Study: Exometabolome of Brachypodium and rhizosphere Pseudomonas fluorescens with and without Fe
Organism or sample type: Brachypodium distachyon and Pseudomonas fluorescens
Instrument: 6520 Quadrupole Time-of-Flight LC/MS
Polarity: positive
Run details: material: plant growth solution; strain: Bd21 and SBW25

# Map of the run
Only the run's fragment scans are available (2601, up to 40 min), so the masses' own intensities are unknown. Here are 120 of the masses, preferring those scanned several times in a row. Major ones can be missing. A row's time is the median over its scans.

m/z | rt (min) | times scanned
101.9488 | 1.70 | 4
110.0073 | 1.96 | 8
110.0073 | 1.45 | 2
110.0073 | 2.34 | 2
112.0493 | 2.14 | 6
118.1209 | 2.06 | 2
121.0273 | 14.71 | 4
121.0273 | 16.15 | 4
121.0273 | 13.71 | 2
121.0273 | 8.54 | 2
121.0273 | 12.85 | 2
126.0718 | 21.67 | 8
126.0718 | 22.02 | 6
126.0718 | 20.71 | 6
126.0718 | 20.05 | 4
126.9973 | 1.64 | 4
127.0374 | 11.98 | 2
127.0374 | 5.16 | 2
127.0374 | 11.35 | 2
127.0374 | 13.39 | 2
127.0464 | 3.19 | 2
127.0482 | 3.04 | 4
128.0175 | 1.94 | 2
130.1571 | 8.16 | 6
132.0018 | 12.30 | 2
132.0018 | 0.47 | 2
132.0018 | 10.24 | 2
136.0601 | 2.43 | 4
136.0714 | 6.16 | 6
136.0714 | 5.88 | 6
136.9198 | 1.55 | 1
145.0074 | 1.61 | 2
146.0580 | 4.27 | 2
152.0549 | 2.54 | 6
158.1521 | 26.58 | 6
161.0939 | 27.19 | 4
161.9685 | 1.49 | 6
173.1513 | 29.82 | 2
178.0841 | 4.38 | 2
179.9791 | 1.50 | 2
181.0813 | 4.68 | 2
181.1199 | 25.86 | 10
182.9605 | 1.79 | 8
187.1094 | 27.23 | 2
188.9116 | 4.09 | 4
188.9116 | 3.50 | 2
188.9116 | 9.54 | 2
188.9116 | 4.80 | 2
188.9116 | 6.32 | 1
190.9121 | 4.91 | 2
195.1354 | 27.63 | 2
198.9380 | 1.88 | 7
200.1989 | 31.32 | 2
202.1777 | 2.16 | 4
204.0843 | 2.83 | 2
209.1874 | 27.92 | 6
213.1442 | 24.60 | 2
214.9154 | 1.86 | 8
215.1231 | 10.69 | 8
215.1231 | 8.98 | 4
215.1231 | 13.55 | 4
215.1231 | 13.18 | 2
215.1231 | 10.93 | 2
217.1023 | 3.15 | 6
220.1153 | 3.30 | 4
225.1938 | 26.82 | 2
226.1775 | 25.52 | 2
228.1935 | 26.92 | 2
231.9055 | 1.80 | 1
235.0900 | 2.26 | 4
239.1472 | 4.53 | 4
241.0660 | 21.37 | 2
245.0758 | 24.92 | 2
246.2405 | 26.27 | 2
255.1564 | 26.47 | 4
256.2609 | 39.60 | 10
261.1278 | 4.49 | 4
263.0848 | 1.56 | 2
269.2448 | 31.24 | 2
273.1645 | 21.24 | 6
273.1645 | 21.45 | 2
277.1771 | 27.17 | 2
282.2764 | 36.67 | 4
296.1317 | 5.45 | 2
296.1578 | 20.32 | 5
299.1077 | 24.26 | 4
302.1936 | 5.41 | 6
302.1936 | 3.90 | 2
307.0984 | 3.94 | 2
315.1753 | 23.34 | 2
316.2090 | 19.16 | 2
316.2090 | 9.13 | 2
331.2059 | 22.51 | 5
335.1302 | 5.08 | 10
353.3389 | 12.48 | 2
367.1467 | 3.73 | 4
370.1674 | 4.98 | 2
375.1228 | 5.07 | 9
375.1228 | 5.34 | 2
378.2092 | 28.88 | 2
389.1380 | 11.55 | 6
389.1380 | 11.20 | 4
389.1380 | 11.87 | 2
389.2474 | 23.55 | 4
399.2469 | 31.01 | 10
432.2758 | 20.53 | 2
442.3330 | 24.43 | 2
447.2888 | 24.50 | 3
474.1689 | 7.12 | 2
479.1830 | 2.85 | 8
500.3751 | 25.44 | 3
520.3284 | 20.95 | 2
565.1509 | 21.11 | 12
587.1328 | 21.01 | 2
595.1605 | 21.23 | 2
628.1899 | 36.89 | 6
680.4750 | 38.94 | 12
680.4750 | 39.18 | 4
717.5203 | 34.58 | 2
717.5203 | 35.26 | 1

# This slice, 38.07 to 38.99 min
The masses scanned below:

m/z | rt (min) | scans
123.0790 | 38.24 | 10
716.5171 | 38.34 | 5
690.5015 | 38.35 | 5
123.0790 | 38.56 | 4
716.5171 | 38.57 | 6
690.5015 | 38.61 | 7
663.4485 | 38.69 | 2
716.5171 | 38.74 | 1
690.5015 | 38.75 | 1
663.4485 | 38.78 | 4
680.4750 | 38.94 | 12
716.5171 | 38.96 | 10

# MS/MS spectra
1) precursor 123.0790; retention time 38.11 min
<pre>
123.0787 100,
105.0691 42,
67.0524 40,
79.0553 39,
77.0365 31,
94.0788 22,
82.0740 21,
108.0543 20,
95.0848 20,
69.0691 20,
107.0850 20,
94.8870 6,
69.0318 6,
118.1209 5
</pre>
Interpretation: The ion is C8H11O+. This scan alone may not settle the call.

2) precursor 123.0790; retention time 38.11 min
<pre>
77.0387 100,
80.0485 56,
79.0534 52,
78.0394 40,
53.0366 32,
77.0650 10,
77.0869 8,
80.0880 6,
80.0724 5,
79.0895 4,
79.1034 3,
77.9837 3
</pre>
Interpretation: C8H11O+; most likely C8H10O as [M+H]+. No structure assigned. This scan alone may not settle the call. (p = 0.78).
Peak formulas, by exact mass:
79.0534: C6H7+ (loss of C2H4O)
77.0387: C6H5+ (loss of C2H6O)

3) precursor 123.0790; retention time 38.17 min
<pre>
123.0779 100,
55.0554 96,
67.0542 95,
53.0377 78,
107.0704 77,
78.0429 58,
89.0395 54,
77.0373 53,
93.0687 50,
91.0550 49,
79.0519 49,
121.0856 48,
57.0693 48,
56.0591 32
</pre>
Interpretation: Precursor loses CH2O to 93.0687, C2H6O to 77.0373. Small ions: 93.0687 C7H9+, 77.0373 C6H5+, 67.0542 C5H7+, 57.0693 C4H9+, 53.0377 C4H5+.

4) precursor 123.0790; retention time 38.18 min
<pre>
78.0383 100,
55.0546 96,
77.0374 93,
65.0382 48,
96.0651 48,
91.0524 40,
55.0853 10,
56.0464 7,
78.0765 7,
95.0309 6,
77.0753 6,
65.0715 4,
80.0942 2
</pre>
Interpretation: C8H11O+; most likely C8H10O as [M+H]+. No structure assigned. (p = 0.80).
Peak formulas, by exact mass:
77.0374: C6H5+ (loss of C2H6O)
65.0382: C5H5+ (loss of C3H6O)
55.0546: C4H7+ (loss of C4H4O)
Chance of each structure for C8H10O [M+H]+:
2-Methylanisole, COc1ccccc1C: 0.11
3-Methylanisole, COc1cccc(C)c1: 0.06
4-Methylanisole, COc1ccc(C)cc1: 0.05
something else: 0.78

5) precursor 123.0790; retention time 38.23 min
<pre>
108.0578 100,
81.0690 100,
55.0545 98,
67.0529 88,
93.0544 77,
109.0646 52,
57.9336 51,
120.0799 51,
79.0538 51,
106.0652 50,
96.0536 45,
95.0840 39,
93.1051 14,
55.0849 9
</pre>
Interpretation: Precursor loses CO to 95.0840, C2H2O to 81.0690. Small ions: 109.0646 C7H9O+, 95.0840 C7H11+, 81.0690 C6H9+, 79.0538 C6H7+, 67.0529 C5H7+, 55.0545 C4H7+.

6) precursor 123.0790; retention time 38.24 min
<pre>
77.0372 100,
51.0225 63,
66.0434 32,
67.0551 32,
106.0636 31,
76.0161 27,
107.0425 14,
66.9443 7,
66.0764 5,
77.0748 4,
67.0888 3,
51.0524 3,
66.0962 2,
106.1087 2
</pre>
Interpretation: C8H11O+; most likely C8H10O as [M+H]+. No structure assigned. (p = 0.83).
Peak formulas, by exact mass:
77.0372: C6H5+ (loss of C2H6O)
51.0225: C4H3+ (loss of C4H8O)
Chance of each structure for C8H10O [M+H]+:
3,4-Xylenol, Cc1ccc(O)cc1C: 0.29
Ethyl phenyl ether, CCOc1ccccc1: 0.06
2-Ethylphenol, CCc1ccccc1O: 0.05
something else: 0.60

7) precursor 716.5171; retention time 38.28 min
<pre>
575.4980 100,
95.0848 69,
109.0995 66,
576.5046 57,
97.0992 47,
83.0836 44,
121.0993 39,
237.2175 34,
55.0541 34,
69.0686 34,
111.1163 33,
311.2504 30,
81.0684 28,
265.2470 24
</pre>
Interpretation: Fragments are those of a phosphatidylethanolamine. Mass fits PE 34:2, C39H74NO8P, as [M+H]+. Only the total of carbons and double bonds is known.
Peak formulas, by exact mass:
576.5046: C33H71NO4P+
575.4980: C37H67O4+
121.0993: C9H13+
111.1163: C8H15+
109.0995: C8H13+
95.0848: C7H11+
81.0684: C6H9+
69.0686: C5H9+
55.0541: C4H7+

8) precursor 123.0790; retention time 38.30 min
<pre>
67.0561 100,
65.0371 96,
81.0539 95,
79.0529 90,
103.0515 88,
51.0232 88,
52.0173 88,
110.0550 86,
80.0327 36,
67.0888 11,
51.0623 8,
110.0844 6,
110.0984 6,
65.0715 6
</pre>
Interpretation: Ion formula probably C8H11O+. Some main peaks are unassigned, so the spectrum may be mixed.

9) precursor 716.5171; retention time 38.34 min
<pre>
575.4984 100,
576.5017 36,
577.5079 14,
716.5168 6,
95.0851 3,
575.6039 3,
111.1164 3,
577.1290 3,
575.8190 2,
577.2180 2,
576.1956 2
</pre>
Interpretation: Lipid: PE 34:2 (C39H74NO8P, [M+H]+). Only the total of carbons and double bonds is known.
Peak formulas, by exact mass:
716.5168: C39H75NO8P+ precursor
575.4984: C37H67O4+

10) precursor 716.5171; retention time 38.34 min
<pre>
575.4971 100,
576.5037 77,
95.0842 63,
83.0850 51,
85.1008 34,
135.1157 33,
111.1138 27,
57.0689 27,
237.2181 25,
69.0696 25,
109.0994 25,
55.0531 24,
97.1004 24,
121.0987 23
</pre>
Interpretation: Level 3: PE 34:2 | C39H74NO8P | [M+H]+.
Peak formulas, by exact mass:
576.5037: C33H71NO4P+
575.4971: C37H67O4+
237.2181: C16H29O+
135.1157: C10H15+
109.0994: C8H13+
97.1004: C7H13+
95.0842: C7H11+
85.1008: C6H13+
83.0850: C6H11+
69.0696: C5H9+
57.0689: C4H9+
55.0531: C4H7+

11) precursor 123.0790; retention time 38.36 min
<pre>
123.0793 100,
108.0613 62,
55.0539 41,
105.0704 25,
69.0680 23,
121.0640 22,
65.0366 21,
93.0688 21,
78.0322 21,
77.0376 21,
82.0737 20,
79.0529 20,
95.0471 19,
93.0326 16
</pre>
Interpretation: The ion is C8H11O+. This scan alone may not settle the call.

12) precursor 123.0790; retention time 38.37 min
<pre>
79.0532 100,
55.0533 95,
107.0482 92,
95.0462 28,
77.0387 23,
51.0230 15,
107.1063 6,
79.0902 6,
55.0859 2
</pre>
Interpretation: C8H11O+; most likely C8H10O as [M+H]+. No structure assigned. (p = 0.76).
Peak formulas, by exact mass:
107.0482: C7H7O+ (loss of CH4)
79.0532: C6H7+ (loss of C2H4O)
77.0387: C6H5+ (loss of C2H6O)
55.0533: C4H7+ (loss of C4H4O)
51.0230: C4H3+ (loss of C4H8O)
Chance of each structure for C8H10O [M+H]+:
3,4-Xylenol, Cc1ccc(O)cc1C: 0.11
3,5-dimethylcyclohexa-2,5-dien-1-one, CC1=CC(=O)C=C(C)C1: 0.05
2,4-dimethylphenol, Cc1ccc(O)c(C)c1: 0.04
2,3-dimethylphenol, Cc1cccc(O)c1C: 0.04
2,6-Xylenol, Cc1cccc(C)c1O: 0.04
something else: 0.72

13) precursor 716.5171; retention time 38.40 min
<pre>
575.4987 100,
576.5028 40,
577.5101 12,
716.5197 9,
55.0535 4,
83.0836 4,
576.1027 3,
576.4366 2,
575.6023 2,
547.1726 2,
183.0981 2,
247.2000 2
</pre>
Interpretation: Level 3: PE 34:2 | C39H74NO8P | [M+H]+.
Peak formulas, by exact mass:
716.5197: C39H75NO8P+ precursor
575.4987: C37H67O4+

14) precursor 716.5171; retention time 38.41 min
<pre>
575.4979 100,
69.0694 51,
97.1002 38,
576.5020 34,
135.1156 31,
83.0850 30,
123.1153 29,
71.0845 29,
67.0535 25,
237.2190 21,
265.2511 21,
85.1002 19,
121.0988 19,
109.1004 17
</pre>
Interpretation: Lipid: PE 34:2 (C39H74NO8P, [M+H]+).
Peak formulas, by exact mass:
575.4979: C37H67O4+
265.2511: C18H33O+
237.2190: C16H29O+
135.1156: C10H15+
123.1153: C9H15+
109.1004: C8H13+
97.1002: C7H13+
85.1002: C6H13+
83.0850: C6H11+
71.0845: C5H11+
69.0694: C5H9+
67.0535: C5H7+

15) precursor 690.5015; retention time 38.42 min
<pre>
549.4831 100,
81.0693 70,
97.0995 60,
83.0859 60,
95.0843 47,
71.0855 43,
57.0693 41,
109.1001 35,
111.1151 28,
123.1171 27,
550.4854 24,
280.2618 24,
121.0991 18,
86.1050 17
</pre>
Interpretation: Level 3: PE 32:1 | C37H72NO8P | [M+H]+. Only the total of carbons and double bonds is known.
Peak formulas, by exact mass:
549.4831: C35H65O4+
280.2618: C18H34NO+
121.0991: C9H13+
111.1151: C8H15+
109.1001: C8H13+
97.0995: C7H13+
95.0843: C7H11+
83.0859: C6H11+
81.0693: C6H9+
71.0855: C5H11+
57.0693: C4H9+

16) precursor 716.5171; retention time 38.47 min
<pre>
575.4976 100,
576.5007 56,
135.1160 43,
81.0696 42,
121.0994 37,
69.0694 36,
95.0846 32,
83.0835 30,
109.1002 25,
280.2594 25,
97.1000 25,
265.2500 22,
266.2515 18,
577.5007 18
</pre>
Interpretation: Lipid: PE 34:2 (C39H74NO8P, [M+H]+).
Peak formulas, by exact mass:
575.4976: C37H67O4+
280.2594: C18H34NO+
265.2500: C18H33O+
135.1160: C10H15+
121.0994: C9H13+
109.1002: C8H13+
97.1000: C7H13+
95.0846: C7H11+
81.0696: C6H9+
69.0694: C5H9+

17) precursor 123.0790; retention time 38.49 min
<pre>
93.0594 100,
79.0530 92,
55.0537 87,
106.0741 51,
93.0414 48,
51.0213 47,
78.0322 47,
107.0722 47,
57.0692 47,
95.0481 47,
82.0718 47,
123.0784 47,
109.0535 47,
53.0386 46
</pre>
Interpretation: C8H11O+; most likely C8H10O as [M+H]+. No structure assigned. Some main peaks are unassigned, so the spectrum may be mixed.

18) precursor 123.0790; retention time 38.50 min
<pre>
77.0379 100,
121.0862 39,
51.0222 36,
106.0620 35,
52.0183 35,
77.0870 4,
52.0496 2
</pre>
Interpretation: C8H11O+; most likely C8H10O as [M+H]+. No structure assigned. (p = 0.94).
Peak formulas, by exact mass:
77.0379: C6H5+ (loss of C2H6O)
51.0222: C4H3+ (loss of C4H8O)
Chance of each structure for C8H10O [M+H]+:
2-Phenylethanol, OCCc1ccccc1: 0.28
Ethyl phenyl ether, CCOc1ccccc1: 0.09
3,4-Xylenol, Cc1ccc(O)cc1C: 0.04
1-Phenylethanol, CC(O)c1ccccc1: 0.03
something else: 0.56

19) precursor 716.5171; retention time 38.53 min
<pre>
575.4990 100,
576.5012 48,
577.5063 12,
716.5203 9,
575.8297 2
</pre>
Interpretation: Fragments are those of a phosphatidylethanolamine. Mass fits PE 34:2, C39H74NO8P, as [M+H]+. Sum composition; the individual chains are not resolved.
Peak formulas, by exact mass:
716.5203: C39H75NO8P+ precursor
575.4990: C37H67O4+

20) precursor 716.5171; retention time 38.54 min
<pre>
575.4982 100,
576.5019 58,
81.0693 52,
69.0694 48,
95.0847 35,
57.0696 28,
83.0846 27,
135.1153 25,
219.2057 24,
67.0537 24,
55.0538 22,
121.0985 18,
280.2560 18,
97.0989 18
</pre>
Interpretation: Level 3: PE 34:2 | C39H74NO8P | [M+H]+.
Peak formulas, by exact mass:
575.4982: C37H67O4+
135.1153: C10H15+
95.0847: C7H11+
83.0846: C6H11+
81.0693: C6H9+
69.0694: C5H9+
67.0537: C5H7+
57.0696: C4H9+
55.0538: C4H7+

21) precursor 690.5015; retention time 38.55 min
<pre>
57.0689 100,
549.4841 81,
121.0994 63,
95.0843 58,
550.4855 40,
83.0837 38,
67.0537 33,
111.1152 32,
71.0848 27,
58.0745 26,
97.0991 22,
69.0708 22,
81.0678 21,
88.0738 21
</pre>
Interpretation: PE 32:1, C37H72NO8P, [M+H]+; phosphatidylethanolamine by its class-specific fragments.
Peak formulas, by exact mass:
549.4841: C35H65O4+
121.0994: C9H13+
111.1152: C8H15+
95.0843: C7H11+
71.0848: C5H11+
67.0537: C5H7+
57.0689: C4H9+

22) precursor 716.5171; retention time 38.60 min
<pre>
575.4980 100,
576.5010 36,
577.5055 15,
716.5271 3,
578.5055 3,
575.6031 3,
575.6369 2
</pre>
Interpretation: PE 34:2, C39H74NO8P, [M+H]+; phosphatidylethanolamine by its class-specific fragments. Sum composition; the individual chains are not resolved.
Peak formulas, by exact mass:
575.4980: C37H67O4+

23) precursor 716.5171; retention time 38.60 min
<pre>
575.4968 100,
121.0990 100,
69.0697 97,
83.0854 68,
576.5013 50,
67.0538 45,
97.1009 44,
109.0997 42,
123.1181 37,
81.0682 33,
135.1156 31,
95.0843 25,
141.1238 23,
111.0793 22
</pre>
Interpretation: phosphatidylethanolamine; PE 34:2; C39H74NO8P; [M+H]+. Sum composition; the individual chains are not resolved.
Peak formulas, by exact mass:
575.4968: C37H67O4+
135.1156: C10H15+
111.0793: C7H11O+
109.0997: C8H13+
97.1009: C7H13+
95.0843: C7H11+
83.0854: C6H11+
81.0682: C6H9+
69.0697: C5H9+
67.0538: C5H7+

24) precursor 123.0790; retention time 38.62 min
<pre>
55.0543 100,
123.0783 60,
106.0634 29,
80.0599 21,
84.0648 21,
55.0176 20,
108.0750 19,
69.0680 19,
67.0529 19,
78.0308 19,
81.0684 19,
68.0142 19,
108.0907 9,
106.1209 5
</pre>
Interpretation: Ion formula probably C8H11O+. (p = 0.77).
Peak formulas, by exact mass:
123.0783: C8H11O+ precursor
81.0684: C6H9+ (loss of C2H2O)
67.0529: C5H7+ (loss of C3H4O)
55.0543: C4H7+ (loss of C4H4O)
55.0176: C3H3O+ (loss of C5H8)

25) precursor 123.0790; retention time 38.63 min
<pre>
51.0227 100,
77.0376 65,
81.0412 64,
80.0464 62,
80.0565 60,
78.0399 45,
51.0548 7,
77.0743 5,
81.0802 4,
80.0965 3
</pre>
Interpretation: C8H11O+; most likely C8H10O as [M+H]+. No structure assigned. Some main peaks are unassigned, so the spectrum may be mixed.

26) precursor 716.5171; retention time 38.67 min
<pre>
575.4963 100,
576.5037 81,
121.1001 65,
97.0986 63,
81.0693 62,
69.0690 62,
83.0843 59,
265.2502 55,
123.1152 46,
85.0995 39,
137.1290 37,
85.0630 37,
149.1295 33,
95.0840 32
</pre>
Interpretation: phosphatidylethanolamine; PE 34:2; C39H74NO8P; [M+H]+.
Peak formulas, by exact mass:
576.5037: C33H71NO4P+
575.4963: C37H67O4+
265.2502: C18H33O+
123.1152: C9H15+
121.1001: C9H13+
95.0840: C7H11+
85.0995: C6H13+
83.0843: C6H11+
81.0693: C6H9+
69.0690: C5H9+

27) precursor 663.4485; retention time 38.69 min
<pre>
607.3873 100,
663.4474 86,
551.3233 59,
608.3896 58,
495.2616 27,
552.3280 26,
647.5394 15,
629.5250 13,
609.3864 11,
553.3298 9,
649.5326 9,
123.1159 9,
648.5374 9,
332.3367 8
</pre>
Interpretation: [M+H]+ of C42H63O4P, probably Tris(2,4-di-tert-butylphenyl)phosphate, CC(C)(C)c1ccc(OP(=O)(Oc2ccc(C(C)(C)C)cc2C(C)(C)C)Oc2ccc(C(C)(C)C)cc2C(C)(C)C)c(C(C)(C)C)c1. (p = 0.83). Class: Organic phosphoric acids and derivatives.
Peak formulas, by exact mass:
663.4474: C42H64O4P+ precursor
607.3873: C38H56O4P+ (loss of C4H8)
551.3233: C34H48O4P+
495.2616: C30H40O4P+
123.1159: C9H15+
Chance of each structure for C42H63O4P [M+H]+:
Tris(2,4-di-tert-butylphenyl)phosphate, CC(C)(C)c1ccc(OP(=O)(Oc2ccc(C(C)(C)C)cc2C(C)(C)C)Oc2ccc(C(C)(C)C)cc2C(C)(C)C)c(C(C)(C)C)c1: 0.83
something else: 0.17

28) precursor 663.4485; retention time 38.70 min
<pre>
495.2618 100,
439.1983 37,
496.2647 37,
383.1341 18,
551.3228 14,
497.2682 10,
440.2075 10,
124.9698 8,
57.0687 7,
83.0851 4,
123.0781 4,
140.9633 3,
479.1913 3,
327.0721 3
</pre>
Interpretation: Formula candidates: C35H69O7P2+ 0.18. Small ions: 57.0687 C4H9+.

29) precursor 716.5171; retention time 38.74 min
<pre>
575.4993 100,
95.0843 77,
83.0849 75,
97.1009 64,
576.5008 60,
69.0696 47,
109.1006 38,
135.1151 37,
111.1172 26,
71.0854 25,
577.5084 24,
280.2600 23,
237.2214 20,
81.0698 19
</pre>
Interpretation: phosphatidylethanolamine; PE 34:2; C39H74NO8P; [M+H]+. Sum composition; the individual chains are not resolved.
Peak formulas, by exact mass:
575.4993: C37H67O4+
280.2600: C18H34NO+
135.1151: C10H15+
109.1006: C8H13+
97.1009: C7H13+
95.0843: C7H11+
83.0849: C6H11+
81.0698: C6H9+
71.0854: C5H11+
69.0696: C5H9+

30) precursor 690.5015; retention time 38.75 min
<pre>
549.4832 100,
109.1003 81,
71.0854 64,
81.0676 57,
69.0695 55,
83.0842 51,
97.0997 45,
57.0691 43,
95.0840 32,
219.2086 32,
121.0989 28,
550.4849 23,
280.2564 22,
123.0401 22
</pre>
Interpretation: phosphatidylethanolamine; PE 32:1; C37H72NO8P; [M+H]+. Sum composition; the individual chains are not resolved.
Peak formulas, by exact mass:
549.4832: C35H65O4+
219.2086: C16H27+
109.1003: C8H13+
97.0997: C7H13+
95.0840: C7H11+
83.0842: C6H11+
71.0854: C5H11+
69.0695: C5H9+
57.0691: C4H9+

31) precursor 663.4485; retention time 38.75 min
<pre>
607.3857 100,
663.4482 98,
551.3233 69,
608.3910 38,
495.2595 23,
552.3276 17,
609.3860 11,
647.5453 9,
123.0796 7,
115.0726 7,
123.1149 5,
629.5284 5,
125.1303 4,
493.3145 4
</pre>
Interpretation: [M+H]+ of C42H63O4P, probably Tris(2,4-di-tert-butylphenyl)phosphate, CC(C)(C)c1ccc(OP(=O)(Oc2ccc(C(C)(C)C)cc2C(C)(C)C)Oc2ccc(C(C)(C)C)cc2C(C)(C)C)c(C(C)(C)C)c1. (p = 0.84). Class: Organic phosphoric acids and derivatives.
Peak formulas, by exact mass:
663.4482: C42H64O4P+ precursor
607.3857: C38H56O4P+ (loss of C4H8)
551.3233: C34H48O4P+
495.2595: C30H40O4P+
123.1149: C9H15+
123.0796: C8H11O+
Chance of each structure for C42H63O4P [M+H]+:
Tris(2,4-di-tert-butylphenyl)phosphate, CC(C)(C)c1ccc(OP(=O)(Oc2ccc(C(C)(C)C)cc2C(C)(C)C)Oc2ccc(C(C)(C)C)cc2C(C)(C)C)c(C(C)(C)C)c1: 0.84
something else: 0.16

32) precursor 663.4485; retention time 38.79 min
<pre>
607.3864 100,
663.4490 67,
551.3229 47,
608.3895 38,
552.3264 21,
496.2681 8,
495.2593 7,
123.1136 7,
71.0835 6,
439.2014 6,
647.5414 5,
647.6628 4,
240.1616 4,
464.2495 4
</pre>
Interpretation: [M+H]+ of C42H63O4P, probably Tris(2,4-di-tert-butylphenyl)phosphate, CC(C)(C)c1ccc(OP(=O)(Oc2ccc(C(C)(C)C)cc2C(C)(C)C)Oc2ccc(C(C)(C)C)cc2C(C)(C)C)c(C(C)(C)C)c1. (p = 0.84). Class: Organic phosphoric acids and derivatives.
Peak formulas, by exact mass:
663.4490: C42H64O4P+ precursor
607.3864: C38H56O4P+ (loss of C4H8)
551.3229: C34H48O4P+
495.2593: C30H40O4P+
439.2014: C26H32O4P+
Chance of each structure for C42H63O4P [M+H]+:
Tris(2,4-di-tert-butylphenyl)phosphate, CC(C)(C)c1ccc(OP(=O)(Oc2ccc(C(C)(C)C)cc2C(C)(C)C)Oc2ccc(C(C)(C)C)cc2C(C)(C)C)c(C(C)(C)C)c1: 0.84
something else: 0.16

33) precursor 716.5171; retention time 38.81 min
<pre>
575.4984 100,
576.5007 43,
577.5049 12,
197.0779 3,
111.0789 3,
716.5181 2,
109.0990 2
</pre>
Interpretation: Fragments are those of a phosphatidylethanolamine. Mass fits PE 34:2, C39H74NO8P, as [M+H]+.
Peak formulas, by exact mass:
716.5181: C39H75NO8P+ precursor
575.4984: C37H67O4+

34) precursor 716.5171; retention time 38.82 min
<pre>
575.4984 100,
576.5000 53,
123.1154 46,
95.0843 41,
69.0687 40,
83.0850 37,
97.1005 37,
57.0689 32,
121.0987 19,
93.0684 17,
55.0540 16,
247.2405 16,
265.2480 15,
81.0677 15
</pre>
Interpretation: Level 3: PE 34:2 | C39H74NO8P | [M+H]+. Sum composition; the individual chains are not resolved.
Peak formulas, by exact mass:
575.4984: C37H67O4+
247.2405: C18H31+
123.1154: C9H15+
97.1005: C7H13+
95.0843: C7H11+
93.0684: C7H9+
83.0850: C6H11+
69.0687: C5H9+
57.0689: C4H9+
55.0540: C4H7+

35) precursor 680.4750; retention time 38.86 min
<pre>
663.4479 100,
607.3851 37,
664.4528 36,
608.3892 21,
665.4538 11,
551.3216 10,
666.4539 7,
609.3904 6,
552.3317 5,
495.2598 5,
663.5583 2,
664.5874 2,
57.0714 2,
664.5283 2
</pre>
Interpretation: The ion is C42H67NO4P+. Another ion of the same compound would help confirm this. (p = 0.92).
Peak formulas, by exact mass:
663.4479: C42H64O4P+ (loss of NH3)
607.3851: C38H56O4P+ (loss of C4H11N)
551.3216: C34H48O4P+
495.2598: C30H40O4P+

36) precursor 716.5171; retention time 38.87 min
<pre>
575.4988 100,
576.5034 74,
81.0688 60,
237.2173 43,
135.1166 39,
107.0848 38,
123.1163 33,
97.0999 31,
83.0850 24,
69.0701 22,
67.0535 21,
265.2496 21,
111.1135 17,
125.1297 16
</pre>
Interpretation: [M+H]+ of PE 34:2, C39H74NO8P (rule-based lipid annotation). Sum composition; the individual chains are not resolved.
Peak formulas, by exact mass:
576.5034: C33H71NO4P+
575.4988: C37H67O4+
265.2496: C18H33O+
135.1166: C10H15+
123.1163: C9H15+
107.0848: C8H11+
97.0999: C7H13+
83.0850: C6H11+
81.0688: C6H9+
69.0701: C5H9+
67.0535: C5H7+

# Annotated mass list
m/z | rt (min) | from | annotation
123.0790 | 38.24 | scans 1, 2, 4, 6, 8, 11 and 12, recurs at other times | probably C8H10O [M+H]+ (perhaps background, or a peak's tail)
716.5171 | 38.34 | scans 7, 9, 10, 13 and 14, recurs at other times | PE 34:2, C39H74NO8P [M+H]+ (perhaps background, or a peak's tail)
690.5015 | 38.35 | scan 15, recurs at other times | PE 32:1, C37H72NO8P [M+H]+ (perhaps background, or a peak's tail)
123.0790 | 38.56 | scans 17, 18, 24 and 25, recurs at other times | probably C8H10O [M+H]+ (the spectrum may be mixed) (perhaps background, or a peak's tail)
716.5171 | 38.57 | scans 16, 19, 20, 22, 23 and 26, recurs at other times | PE 34:2, C39H74NO8P [M+H]+ (perhaps background, or a peak's tail)
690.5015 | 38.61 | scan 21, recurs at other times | PE 32:1, C37H72NO8P [M+H]+ (perhaps background, or a peak's tail)
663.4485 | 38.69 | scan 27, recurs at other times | likely Tris(2,4-di-tert-butylphenyl)phosphate, C42H63O4P [M+H]+, usually a lab contaminant (perhaps background, or a peak's tail)
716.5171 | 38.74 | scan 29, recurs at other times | PE 34:2, C39H74NO8P [M+H]+ (perhaps background, or a peak's tail)
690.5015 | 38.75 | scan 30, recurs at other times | PE 32:1, C37H72NO8P [M+H]+ (perhaps background, or a peak's tail)
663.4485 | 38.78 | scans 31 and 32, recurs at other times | likely Tris(2,4-di-tert-butylphenyl)phosphate, C42H63O4P [M+H]+, usually a lab contaminant (perhaps background, or a peak's tail)
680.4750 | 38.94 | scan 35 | probably C42H67NO4P+
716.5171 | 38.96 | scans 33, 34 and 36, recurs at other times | PE 34:2, C39H74NO8P [M+H]+ (perhaps background, or a peak's tail)